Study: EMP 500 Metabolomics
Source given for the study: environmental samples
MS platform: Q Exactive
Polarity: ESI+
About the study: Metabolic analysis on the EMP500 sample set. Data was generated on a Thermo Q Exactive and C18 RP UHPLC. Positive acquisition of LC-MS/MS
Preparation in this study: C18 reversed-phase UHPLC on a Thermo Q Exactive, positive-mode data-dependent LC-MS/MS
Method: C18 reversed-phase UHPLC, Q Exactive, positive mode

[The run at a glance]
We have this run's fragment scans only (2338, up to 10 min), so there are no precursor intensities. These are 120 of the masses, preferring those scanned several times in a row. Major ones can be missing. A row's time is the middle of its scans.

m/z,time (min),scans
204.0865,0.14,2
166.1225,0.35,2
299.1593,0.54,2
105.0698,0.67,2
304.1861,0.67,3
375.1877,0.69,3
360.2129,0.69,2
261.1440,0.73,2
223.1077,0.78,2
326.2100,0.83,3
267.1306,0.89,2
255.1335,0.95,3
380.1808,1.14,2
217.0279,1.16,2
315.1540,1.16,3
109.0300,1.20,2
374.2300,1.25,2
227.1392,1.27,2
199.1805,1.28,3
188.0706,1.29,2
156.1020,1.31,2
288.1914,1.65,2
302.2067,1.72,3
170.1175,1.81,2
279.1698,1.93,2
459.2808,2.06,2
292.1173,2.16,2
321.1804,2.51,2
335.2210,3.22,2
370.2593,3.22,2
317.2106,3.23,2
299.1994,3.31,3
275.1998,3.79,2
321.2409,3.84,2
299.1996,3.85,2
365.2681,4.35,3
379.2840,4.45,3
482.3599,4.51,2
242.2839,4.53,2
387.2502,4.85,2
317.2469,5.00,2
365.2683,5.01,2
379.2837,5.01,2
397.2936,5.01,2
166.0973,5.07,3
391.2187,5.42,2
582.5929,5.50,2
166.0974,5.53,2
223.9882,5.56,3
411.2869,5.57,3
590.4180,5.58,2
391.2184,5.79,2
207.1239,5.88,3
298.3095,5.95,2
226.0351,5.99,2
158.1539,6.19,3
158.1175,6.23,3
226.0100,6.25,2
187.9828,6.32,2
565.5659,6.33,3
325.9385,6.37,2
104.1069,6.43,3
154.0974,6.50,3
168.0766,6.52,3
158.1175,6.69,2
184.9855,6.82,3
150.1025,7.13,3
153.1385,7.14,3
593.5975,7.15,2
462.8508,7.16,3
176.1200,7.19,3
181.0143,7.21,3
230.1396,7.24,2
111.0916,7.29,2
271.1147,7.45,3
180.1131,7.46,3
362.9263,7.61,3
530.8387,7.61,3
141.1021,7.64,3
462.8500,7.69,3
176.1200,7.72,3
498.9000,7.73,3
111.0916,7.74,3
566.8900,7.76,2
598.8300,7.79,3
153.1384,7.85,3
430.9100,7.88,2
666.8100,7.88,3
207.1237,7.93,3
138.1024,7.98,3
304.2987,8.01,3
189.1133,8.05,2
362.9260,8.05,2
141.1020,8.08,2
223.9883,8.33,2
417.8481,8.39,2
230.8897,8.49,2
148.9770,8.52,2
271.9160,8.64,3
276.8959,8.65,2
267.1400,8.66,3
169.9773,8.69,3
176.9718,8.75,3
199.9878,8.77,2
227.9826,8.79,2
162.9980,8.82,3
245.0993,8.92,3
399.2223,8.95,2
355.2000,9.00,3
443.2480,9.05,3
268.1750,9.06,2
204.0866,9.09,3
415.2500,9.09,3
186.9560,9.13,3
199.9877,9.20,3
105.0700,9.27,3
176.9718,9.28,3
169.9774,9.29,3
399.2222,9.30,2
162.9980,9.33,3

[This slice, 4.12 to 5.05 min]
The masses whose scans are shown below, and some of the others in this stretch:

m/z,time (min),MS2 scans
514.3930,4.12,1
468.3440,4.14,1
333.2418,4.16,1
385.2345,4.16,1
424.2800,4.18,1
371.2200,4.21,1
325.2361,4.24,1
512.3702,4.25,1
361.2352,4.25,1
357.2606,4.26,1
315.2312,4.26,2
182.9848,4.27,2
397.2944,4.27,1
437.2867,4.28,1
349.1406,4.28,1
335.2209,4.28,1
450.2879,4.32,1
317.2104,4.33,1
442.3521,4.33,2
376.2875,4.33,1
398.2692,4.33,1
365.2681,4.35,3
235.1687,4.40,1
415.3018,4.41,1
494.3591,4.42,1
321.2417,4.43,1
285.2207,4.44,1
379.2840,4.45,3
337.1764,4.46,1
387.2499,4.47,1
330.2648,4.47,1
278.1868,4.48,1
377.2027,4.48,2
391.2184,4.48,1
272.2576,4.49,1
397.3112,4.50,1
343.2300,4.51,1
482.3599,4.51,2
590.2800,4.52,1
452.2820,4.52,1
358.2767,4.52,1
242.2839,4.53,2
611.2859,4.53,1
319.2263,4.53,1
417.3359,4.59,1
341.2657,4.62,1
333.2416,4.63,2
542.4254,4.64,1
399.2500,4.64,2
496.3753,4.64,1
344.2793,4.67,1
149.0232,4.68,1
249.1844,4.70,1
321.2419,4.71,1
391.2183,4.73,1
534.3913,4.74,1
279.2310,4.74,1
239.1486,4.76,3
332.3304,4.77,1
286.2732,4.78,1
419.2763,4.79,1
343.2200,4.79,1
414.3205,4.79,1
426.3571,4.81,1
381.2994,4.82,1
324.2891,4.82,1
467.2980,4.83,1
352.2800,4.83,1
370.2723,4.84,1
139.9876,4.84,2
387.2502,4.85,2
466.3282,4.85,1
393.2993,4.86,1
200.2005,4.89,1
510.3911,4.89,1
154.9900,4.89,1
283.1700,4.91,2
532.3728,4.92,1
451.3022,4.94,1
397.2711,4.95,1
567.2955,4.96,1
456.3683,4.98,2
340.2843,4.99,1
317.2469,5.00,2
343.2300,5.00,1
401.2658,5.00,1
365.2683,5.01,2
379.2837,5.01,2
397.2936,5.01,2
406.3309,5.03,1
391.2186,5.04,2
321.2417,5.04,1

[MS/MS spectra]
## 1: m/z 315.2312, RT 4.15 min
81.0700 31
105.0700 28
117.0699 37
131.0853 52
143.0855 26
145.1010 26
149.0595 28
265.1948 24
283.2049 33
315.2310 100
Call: Tentatively the lipid FA 20:5;O methyl ester (C21H32O3, [M+H-H2O]+).
Assigned peaks:
  81.0700 C6H9+
  105.0700 C8H9+
  117.0699 C9H9+
  131.0853 C10H11+
  143.0855 C11H11+
  145.1010 C11H13+
  149.0595 C9H9O2+
  265.1948 C20H25+
  283.2049 C20H27O+ loss of CH4O
  315.2310 C21H31O2+ precursor

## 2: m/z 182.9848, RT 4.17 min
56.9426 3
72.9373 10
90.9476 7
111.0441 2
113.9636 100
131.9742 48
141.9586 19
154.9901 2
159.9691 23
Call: Reads as inorganic or metal-containing ion.

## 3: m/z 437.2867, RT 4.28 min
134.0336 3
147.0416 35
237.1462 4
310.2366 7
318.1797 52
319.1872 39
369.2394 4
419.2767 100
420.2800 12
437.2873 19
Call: Tentative composition C23H42NaO6+.
Assigned peaks:
  147.0416 C7H8NaO2+
  319.1872 C17H28NaO4+
  419.2767 C23H40NaO5+ loss of H2O
  437.2873 C23H42NaO6+ precursor

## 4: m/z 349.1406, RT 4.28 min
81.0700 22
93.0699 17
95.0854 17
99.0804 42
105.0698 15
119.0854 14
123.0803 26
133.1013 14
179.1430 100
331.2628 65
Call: Small ions: 133.1013 C10H13+, 123.0803 C8H11O+, 119.0854 C9H11+, 105.0698 C8H9+, 99.0804 C6H11O+, 95.0854 C7H11+, 93.0699 C7H9+, 81.0700 C6H9+.

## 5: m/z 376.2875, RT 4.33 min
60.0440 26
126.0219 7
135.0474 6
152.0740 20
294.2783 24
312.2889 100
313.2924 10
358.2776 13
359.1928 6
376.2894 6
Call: C20H42NO3S+; most likely C20H41NO3S as [M+H]+. No structure assigned.
Assigned peaks:
  60.0440 C2H6NO+
  126.0219 C2H8NO3S+
  135.0474 C5H11O2S+
  152.0740 C5H14NO2S+
  294.2783 C19H36NO+
  312.2889 C19H38NO2+ loss of CH4OS
  358.2776 C20H40NO2S+ loss of H2O
  376.2894 C20H42NO3S+ precursor

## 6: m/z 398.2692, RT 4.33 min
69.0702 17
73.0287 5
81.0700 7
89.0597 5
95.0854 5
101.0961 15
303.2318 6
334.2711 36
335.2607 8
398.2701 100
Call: Comes out with scan 5, and together they fit one molecule, C20H41NO3S, as [M+H]+ there and [M+Na]+ here. So this ion is probably C20H41NNaO3S+.
Assigned peaks:
  69.0702 C5H9+
  73.0287 C3H5O2+
  81.0700 C6H9+
  95.0854 C7H11+
  101.0961 C6H13O+
  334.2711 C19H37NNaO2+ loss of CH4OS
  335.2607 C18H39O3S+ loss of C2H2NNa
  398.2701 C20H41NNaO3S+ precursor

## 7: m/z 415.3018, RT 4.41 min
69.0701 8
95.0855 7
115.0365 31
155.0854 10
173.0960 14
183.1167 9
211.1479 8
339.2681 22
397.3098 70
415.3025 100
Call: Small ions: 155.0854 C12H11+, 95.0855 C7H11+, 69.0701 C5H9+.

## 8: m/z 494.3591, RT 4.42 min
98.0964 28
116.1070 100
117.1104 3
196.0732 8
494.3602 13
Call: Tentative composition C25H53NO6P+.
Assigned peaks:
  98.0964 C6H12N+
  116.1070 C6H14NO+
  196.0732 C6H15NO4P+
  494.3602 C25H53NO6P+ precursor

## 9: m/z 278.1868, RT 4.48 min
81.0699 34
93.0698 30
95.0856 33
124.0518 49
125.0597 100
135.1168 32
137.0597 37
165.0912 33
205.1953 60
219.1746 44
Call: Small ions: 135.1168 C10H15+, 125.0597 C7H9O2+, 95.0856 C7H11+, 93.0698 C7H9+, 81.0699 C6H9+.

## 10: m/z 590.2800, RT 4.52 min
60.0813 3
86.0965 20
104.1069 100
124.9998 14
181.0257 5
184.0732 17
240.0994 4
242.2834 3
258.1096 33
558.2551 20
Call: Precursor loses CH4O to 558.2551. Small ions: 104.1069 C5H14NO+, 86.0965 C5H12N+.

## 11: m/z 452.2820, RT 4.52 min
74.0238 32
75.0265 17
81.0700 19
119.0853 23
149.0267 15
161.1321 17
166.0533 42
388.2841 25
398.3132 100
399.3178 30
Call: C25H42NO4S+; most likely C25H41NO4S as [M+H]+. No structure assigned. Likely class: Carboxylic acids and derivatives. A better scan would help confirm this.
Assigned peaks:
  74.0238 C2H4NO2+
  75.0265 C3H7S+
  81.0700 C6H9+
  119.0853 C9H11+
  149.0267 C5H9O3S+
  161.1321 C12H17+
  166.0533 C5H12NO3S+
  388.2841 C24H38NO3+ loss of CH4OS

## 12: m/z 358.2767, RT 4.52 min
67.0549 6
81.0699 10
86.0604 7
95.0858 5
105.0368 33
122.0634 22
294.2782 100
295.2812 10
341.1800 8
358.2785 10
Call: Tentative composition C20H40NO2S+.
Assigned peaks:
  67.0549 C5H7+
  81.0699 C6H9+
  86.0604 C4H8NO+
  95.0858 C7H11+
  105.0368 C4H9OS+
  122.0634 C4H12NOS+
  294.2782 C19H36NO+ loss of CH4OS
  358.2785 C20H40NO2S+ precursor
Possible structures for C20H39NO2S [M+H]+ (probability):
  CCCCCCC=CCCCCCCCC(=O)NCCCS(C)=O (in silico), p=0.12
  none of these, p=0.88

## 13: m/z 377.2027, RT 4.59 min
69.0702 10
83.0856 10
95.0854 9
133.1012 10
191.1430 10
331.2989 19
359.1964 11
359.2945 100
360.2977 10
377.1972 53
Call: Small ions: 133.1012 C10H13+, 95.0854 C7H11+, 83.0856 C6H11+, 69.0702 C5H9+.

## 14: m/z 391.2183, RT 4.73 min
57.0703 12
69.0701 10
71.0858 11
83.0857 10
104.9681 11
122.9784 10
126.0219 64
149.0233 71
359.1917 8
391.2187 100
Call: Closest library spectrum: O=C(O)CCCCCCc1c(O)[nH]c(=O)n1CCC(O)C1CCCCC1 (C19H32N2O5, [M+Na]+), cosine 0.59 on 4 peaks; too weak to name it. Precursor loses CH4O to 359.1917. Small ions: 83.0857 C6H11+, 71.0858 C5H11+, 69.0701 C5H9+, 57.0703 C4H9+.

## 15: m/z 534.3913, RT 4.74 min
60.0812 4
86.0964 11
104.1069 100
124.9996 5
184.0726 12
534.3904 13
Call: Likely the lipid LPC O-20:2 (C28H56NO6P, [M+H]+).
Assigned peaks:
  60.0812 C3H10N+
  86.0964 C5H12N+
  104.1069 C5H14NO+
  124.9996 C2H6O4P+
  184.0726 C5H15NO4P+
  534.3904 C28H57NO6P+ precursor

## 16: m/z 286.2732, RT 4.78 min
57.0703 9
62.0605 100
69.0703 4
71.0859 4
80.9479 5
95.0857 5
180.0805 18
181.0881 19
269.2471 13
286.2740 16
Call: Lipid: NAE 15:0 (C17H35NO2, [M+H]+). The spectrum gives chain length, not branching or attachment site.
Assigned peaks:
  57.0703 C4H9+
  62.0605 C2H8NO+
  69.0703 C5H9+
  95.0857 C7H11+
  269.2471 C17H33O2+ loss of NH3
  286.2740 C17H36NO2+ precursor

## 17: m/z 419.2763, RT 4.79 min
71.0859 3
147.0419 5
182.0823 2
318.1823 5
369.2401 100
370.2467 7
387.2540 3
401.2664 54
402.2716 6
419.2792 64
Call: C23H40NaO5+; most likely C23H40O5 as [M+Na]+. No structure assigned.
Assigned peaks:
  147.0419 C7H8NaO2+
  401.2664 C23H38NaO4+ loss of H2O
  419.2792 C23H40NaO5+ precursor
Possible structures for C23H40O5 [M+Na]+ (probability):
  CCCCCCCCC(C)C(O)=CC(C)CCC=C(C(=O)OC)C(O)C(C)=O, p=0.25
  CCCCC(C)CC(O)C=CC1C(O)CC(=O)C1CCCCCCC(=O)OC, p=0.05
  CCCCC(C)(O)CC=CC1CCC(=O)C1CCCCCCC(=O)C(O)OC, p=0.04
  none of these, p=0.66

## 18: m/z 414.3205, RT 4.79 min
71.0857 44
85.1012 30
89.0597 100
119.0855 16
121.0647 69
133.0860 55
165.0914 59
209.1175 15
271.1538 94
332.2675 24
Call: Elutes with scan 17, and together they fit one molecule, C23H40O5, as [M+Na]+ there and [M+NH4]+ here. Tentatively nonoxynol 4, CCCCCCCCCc1ccc(OCCOCCOCCOCCO)cc1 or a related isomer (C23H40O5, [M+NH4]+).
Assigned peaks:
  71.0857 C5H11+
  85.1012 C6H13+
  119.0855 C9H11+
  121.0647 C8H9O+
  165.0914 C10H13O2+
  209.1175 C12H17O3+
  271.1538 C14H23O5+

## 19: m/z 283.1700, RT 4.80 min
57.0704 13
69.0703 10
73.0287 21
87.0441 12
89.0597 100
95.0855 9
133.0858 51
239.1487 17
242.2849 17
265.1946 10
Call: The ion is C19H23O2+. May be an in-source fragment.
Assigned peaks:
  57.0704 C4H9+
  69.0703 C5H9+
  73.0287 C3H5O2+
  87.0441 C4H7O2+
  95.0855 C7H11+

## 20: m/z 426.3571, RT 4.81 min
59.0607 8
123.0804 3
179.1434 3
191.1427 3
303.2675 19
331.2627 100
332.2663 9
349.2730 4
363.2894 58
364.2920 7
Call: C25H48NO4+; most likely C25H44O4 as [M+NH4]+. No structure assigned.
Assigned peaks:
  331.2627 C22H35O2+
  349.2730 C22H37O3+
  363.2894 C23H39O3+

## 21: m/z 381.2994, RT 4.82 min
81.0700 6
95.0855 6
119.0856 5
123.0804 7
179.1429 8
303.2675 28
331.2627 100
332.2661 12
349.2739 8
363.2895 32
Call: The ion is C23H41O4+.
Assigned peaks:
  81.0700 C6H9+
  95.0855 C7H11+
  119.0856 C9H11+
  123.0804 C8H11O+
  179.1429 C12H19O+
  303.2675 C21H35O+ loss of C2H6O3
  331.2627 C22H35O2+
  349.2739 C22H37O3+ loss of CH4O
  363.2895 C23H39O3+ loss of H2O

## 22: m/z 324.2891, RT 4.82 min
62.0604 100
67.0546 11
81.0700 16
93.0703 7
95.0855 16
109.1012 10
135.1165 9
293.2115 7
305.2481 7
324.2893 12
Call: [M+H]+ of NAE 18:2, C20H37NO2.
Assigned peaks:
  62.0604 C2H8NO+
  67.0546 C5H7+
  81.0700 C6H9+
  93.0703 C7H9+
  95.0855 C7H11+
  109.1012 C8H13+
  135.1165 C10H15+
  324.2893 C20H38NO2+ precursor

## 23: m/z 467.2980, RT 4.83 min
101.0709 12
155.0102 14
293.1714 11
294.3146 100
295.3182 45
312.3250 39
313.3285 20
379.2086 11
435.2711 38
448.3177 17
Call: Precursor loses CH4O to 435.2711. Small ions: 101.0709 C4H9N2O+.

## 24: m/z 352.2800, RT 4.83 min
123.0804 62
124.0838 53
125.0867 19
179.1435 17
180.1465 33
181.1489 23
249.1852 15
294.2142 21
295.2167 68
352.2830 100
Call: Small ions: 123.0804 C8H11O+.

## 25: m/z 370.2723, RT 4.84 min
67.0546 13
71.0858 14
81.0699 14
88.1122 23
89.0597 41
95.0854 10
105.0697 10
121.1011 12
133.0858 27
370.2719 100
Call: Small ions: 121.1011 C9H13+, 105.0697 C8H9+, 95.0854 C7H11+, 89.0597 C4H9O2+, 88.1122 C5H14N+, 81.0699 C6H9+, 71.0858 C5H11+, 67.0546 C5H7+.

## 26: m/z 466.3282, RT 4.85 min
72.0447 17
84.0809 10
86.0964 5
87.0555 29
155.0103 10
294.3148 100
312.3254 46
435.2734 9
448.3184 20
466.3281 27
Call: C23H49NO6P+; most likely C23H48NO6P as [M+H]+. No structure assigned.
Assigned peaks:
  72.0447 C3H6NO+
  84.0809 C5H10N+
  86.0964 C5H12N+
  155.0103 C3H8O5P+
  294.3148 C20H40N+
  312.3254 C20H42NO+
  448.3184 C23H47NO5P+ loss of H2O
  466.3281 C23H49NO6P+ precursor
Possible structures for C23H48NO6P [M+H]+ (probability):
  CCCCCCCCC=CCCCCCCCCNCCOP(=O)(O)OCC(O)CO (in silico), p=0.15
  none of these, p=0.85

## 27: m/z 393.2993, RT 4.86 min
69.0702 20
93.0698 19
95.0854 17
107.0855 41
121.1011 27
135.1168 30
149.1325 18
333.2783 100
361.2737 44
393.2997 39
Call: The ion is C24H41O4+.
Assigned peaks:
  69.0702 C5H9+
  93.0698 C7H9+
  95.0854 C7H11+
  107.0855 C8H11+
  121.1011 C9H13+
  135.1168 C10H15+
  149.1325 C11H17+
  333.2783 C22H37O2+ loss of C2H4O2
  361.2737 C23H37O3+ loss of CH4O
  393.2997 C24H41O4+ precursor

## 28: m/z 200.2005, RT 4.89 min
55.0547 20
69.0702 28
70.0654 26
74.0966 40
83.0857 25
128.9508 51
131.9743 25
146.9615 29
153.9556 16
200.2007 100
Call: C12H26NO+; most likely C12H25NO as [M+H]+. No structure assigned.

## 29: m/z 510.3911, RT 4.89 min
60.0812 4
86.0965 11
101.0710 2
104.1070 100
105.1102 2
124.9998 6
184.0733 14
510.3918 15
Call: C26H56NO6P, seen as [M+H]+: LPC O-18:0. Branching and the place of the chain on the backbone are not determined.
Assigned peaks:
  60.0812 C3H10N+
  86.0965 C5H12N+
  104.1070 C5H14NO+
  124.9998 C2H6O4P+
  184.0733 C5H15NO4P+
  510.3918 C26H57NO6P+ precursor

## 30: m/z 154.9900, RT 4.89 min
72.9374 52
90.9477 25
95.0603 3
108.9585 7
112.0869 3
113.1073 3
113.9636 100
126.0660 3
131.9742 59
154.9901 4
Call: Reads as inorganic or metal-containing ion.

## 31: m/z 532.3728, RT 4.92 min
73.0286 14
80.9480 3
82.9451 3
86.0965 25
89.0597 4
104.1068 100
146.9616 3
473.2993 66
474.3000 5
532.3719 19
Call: Elutes with scan 29, and the two masses fit one molecule, C26H56NO6P, as [M+H]+ there and [M+Na]+ here. Likely the lipid LPC O-18:0 (C26H56NO6P, [M+Na]+).
Assigned peaks:
  73.0286 C3H5O2+
  86.0965 C5H12N+
  104.1068 C5H14NO+
  473.2993 C23H47NaO6P+ loss of C3H9N
  532.3719 C26H56NNaO6P+ precursor

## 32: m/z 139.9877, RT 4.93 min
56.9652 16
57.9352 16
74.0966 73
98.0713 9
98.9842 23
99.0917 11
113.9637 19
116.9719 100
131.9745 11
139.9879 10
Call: Reads as inorganic or metal-containing ion. A better scan would help confirm this.

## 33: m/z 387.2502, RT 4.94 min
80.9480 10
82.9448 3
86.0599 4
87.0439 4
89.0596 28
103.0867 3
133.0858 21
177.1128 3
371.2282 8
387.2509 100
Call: Tentative composition C22H36NaO4+. A better scan would help confirm this.
Assigned peaks:
  87.0439 C4H7O2+
  387.2509 C22H36NaO4+ precursor
Possible structures for C22H36O4 [M+Na]+ (probability):
  Ciprostene (calcium salt), CCCCCC(O)C=CC1C(O)CC2(C)CC(=CCCCC(=O)O)CC12, p=0.12
  none of these, p=0.88

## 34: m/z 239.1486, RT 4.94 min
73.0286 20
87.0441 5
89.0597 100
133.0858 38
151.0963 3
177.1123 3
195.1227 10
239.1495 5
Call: [M+H]+ of C10H22O6, probably pentaethylene glycol, OCCOCCOCCOCCOCCO. Likely class: Organooxygen compounds.
Assigned peaks:
  73.0286 C3H5O2+
  87.0441 C4H7O2+
  89.0597 C4H9O2+
  133.0858 C6H13O3+
  195.1227 C8H19O5+ loss of C2H4O
  239.1495 C10H23O6+ precursor
Possible structures for C10H22O6 [M+H]+ (probability):
  pentaethylene glycol, OCCOCCOCCOCCOCCO, p=0.88
  none of these, p=0.12

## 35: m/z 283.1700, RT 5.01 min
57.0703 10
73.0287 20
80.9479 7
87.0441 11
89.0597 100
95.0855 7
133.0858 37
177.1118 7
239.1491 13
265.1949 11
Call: Small ions: 95.0855 C7H11+, 89.0597 C4H9O2+, 87.0441 C4H7O2+, 73.0287 C3H5O2+, 57.0703 C4H9+.

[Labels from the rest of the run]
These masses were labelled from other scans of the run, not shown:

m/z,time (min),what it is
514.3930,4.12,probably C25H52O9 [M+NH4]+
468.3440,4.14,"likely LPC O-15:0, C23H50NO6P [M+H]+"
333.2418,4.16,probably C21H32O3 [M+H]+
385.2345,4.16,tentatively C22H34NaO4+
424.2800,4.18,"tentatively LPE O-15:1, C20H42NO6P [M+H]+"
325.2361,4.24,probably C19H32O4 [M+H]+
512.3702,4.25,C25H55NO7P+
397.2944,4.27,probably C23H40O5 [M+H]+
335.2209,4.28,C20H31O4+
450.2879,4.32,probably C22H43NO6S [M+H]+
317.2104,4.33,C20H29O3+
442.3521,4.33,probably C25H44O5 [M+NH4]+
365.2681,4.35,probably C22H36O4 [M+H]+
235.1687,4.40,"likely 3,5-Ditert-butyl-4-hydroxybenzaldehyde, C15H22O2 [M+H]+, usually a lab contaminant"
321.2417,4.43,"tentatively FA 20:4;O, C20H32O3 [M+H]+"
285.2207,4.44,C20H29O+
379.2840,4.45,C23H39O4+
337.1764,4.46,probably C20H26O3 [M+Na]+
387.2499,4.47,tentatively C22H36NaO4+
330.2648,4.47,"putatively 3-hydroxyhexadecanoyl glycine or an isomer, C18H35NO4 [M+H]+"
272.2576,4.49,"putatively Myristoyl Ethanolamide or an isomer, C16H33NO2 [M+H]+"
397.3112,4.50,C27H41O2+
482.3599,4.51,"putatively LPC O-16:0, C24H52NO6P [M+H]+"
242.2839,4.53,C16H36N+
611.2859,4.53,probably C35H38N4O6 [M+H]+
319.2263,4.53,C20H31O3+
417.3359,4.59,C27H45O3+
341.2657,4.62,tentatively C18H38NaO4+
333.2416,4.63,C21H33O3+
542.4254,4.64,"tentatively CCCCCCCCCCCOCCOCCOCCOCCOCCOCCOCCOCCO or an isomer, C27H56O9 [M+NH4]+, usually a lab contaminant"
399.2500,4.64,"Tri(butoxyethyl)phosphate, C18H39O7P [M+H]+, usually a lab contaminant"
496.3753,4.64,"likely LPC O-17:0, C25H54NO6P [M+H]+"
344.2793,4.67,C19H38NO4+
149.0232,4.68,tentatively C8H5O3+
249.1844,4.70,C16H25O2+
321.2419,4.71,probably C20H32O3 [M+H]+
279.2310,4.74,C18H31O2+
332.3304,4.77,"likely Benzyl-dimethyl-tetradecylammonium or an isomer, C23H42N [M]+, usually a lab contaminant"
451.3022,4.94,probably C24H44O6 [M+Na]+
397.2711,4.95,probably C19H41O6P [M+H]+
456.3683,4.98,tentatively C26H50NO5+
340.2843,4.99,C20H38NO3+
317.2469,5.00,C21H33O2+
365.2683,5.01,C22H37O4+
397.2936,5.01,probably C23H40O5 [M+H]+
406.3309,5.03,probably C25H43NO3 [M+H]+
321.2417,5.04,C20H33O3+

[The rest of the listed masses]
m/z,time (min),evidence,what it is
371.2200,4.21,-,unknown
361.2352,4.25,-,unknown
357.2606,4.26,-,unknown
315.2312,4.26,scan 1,"tentatively FA 20:5;O methyl ester, C21H32O3 [M+H-H2O]+"
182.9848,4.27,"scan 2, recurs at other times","probably an inorganic or metal-containing ion (perhaps background, or a peak's tail)"
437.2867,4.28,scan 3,tentatively C23H42NaO6+
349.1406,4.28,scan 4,unknown
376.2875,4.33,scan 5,probably C20H41NO3S [M+H]+
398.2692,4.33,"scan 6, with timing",probably [M+Na]+ of the molecule that gives 376.2875 (C20H41NO3S)
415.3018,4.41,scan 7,unknown
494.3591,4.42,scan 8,tentatively C25H53NO6P+
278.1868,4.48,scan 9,unknown
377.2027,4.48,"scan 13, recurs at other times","unknown (perhaps background, or a peak's tail)"
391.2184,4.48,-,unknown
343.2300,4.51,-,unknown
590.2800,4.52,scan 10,unknown
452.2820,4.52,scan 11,probably C25H41NO4S [M+H]+
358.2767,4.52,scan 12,tentatively C20H40NO2S+
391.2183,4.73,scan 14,unknown
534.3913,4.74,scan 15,"likely LPC O-20:2, C28H56NO6P [M+H]+"
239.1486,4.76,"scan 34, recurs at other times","likely pentaethylene glycol, C10H22O6 [M+H]+, usually a lab contaminant (perhaps background, or a peak's tail)"
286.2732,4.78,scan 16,"NAE 15:0, C17H35NO2 [M+H]+"
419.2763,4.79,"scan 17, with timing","probably [M+Na]+ of the molecule that gives 414.3205 (tentatively nonoxynol 4 or an isomer), usually a lab contaminant"
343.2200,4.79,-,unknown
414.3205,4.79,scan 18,"tentatively nonoxynol 4 or an isomer, C23H40O5 [M+NH4]+, usually a lab contaminant"
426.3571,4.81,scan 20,probably C25H44O4 [M+NH4]+
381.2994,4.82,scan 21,C23H41O4+
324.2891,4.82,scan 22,"NAE 18:2, C20H37NO2 [M+H]+"
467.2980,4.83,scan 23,unknown
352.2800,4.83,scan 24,unknown
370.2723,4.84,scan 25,unknown
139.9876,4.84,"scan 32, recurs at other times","probably an inorganic or metal-containing ion (perhaps background, or a peak's tail)"
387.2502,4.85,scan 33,tentatively C22H36NaO4+
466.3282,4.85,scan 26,probably C23H48NO6P [M+H]+
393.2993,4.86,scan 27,C24H41O4+
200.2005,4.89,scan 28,probably C12H25NO [M+H]+
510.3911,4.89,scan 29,"putatively LPC O-18:0, C26H56NO6P [M+H]+"
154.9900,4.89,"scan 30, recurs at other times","probably an inorganic or metal-containing ion (perhaps background, or a peak's tail)"
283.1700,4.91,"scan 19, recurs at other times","probably C19H23O2+ (perhaps background, or a peak's tail)"
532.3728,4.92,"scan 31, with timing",probably [M+Na]+ of the molecule that gives 510.3911 (putatively LPC O-18:0)
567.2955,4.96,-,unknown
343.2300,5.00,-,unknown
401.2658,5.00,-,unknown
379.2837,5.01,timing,probably [M+H-H2O]+ of the molecule that gives 397.2936 (C23H40O5)
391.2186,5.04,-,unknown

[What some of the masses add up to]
- At 4.33 min, 2 masses probably come from one molecule, C20H41NO3S: 376.2875 [M+H]+ and 398.2692 [M+Na]+.
- At 4.79 min, 2 masses probably come from one molecule, tentatively nonoxynol 4 or an isomer (C23H40O5), usually a lab contaminant: 414.3205 [M+NH4]+ and 419.2763 [M+Na]+.
- At 4.89 min, 2 masses probably come from one molecule, putatively LPC O-18:0 (C26H56NO6P): 510.3911 [M+H]+ and 532.3728 [M+Na]+.
- At 5.01 min, 2 masses probably come from one molecule, C23H40O5: 397.2936 [M+H]+ and 379.2837 [M+H-H2O]+.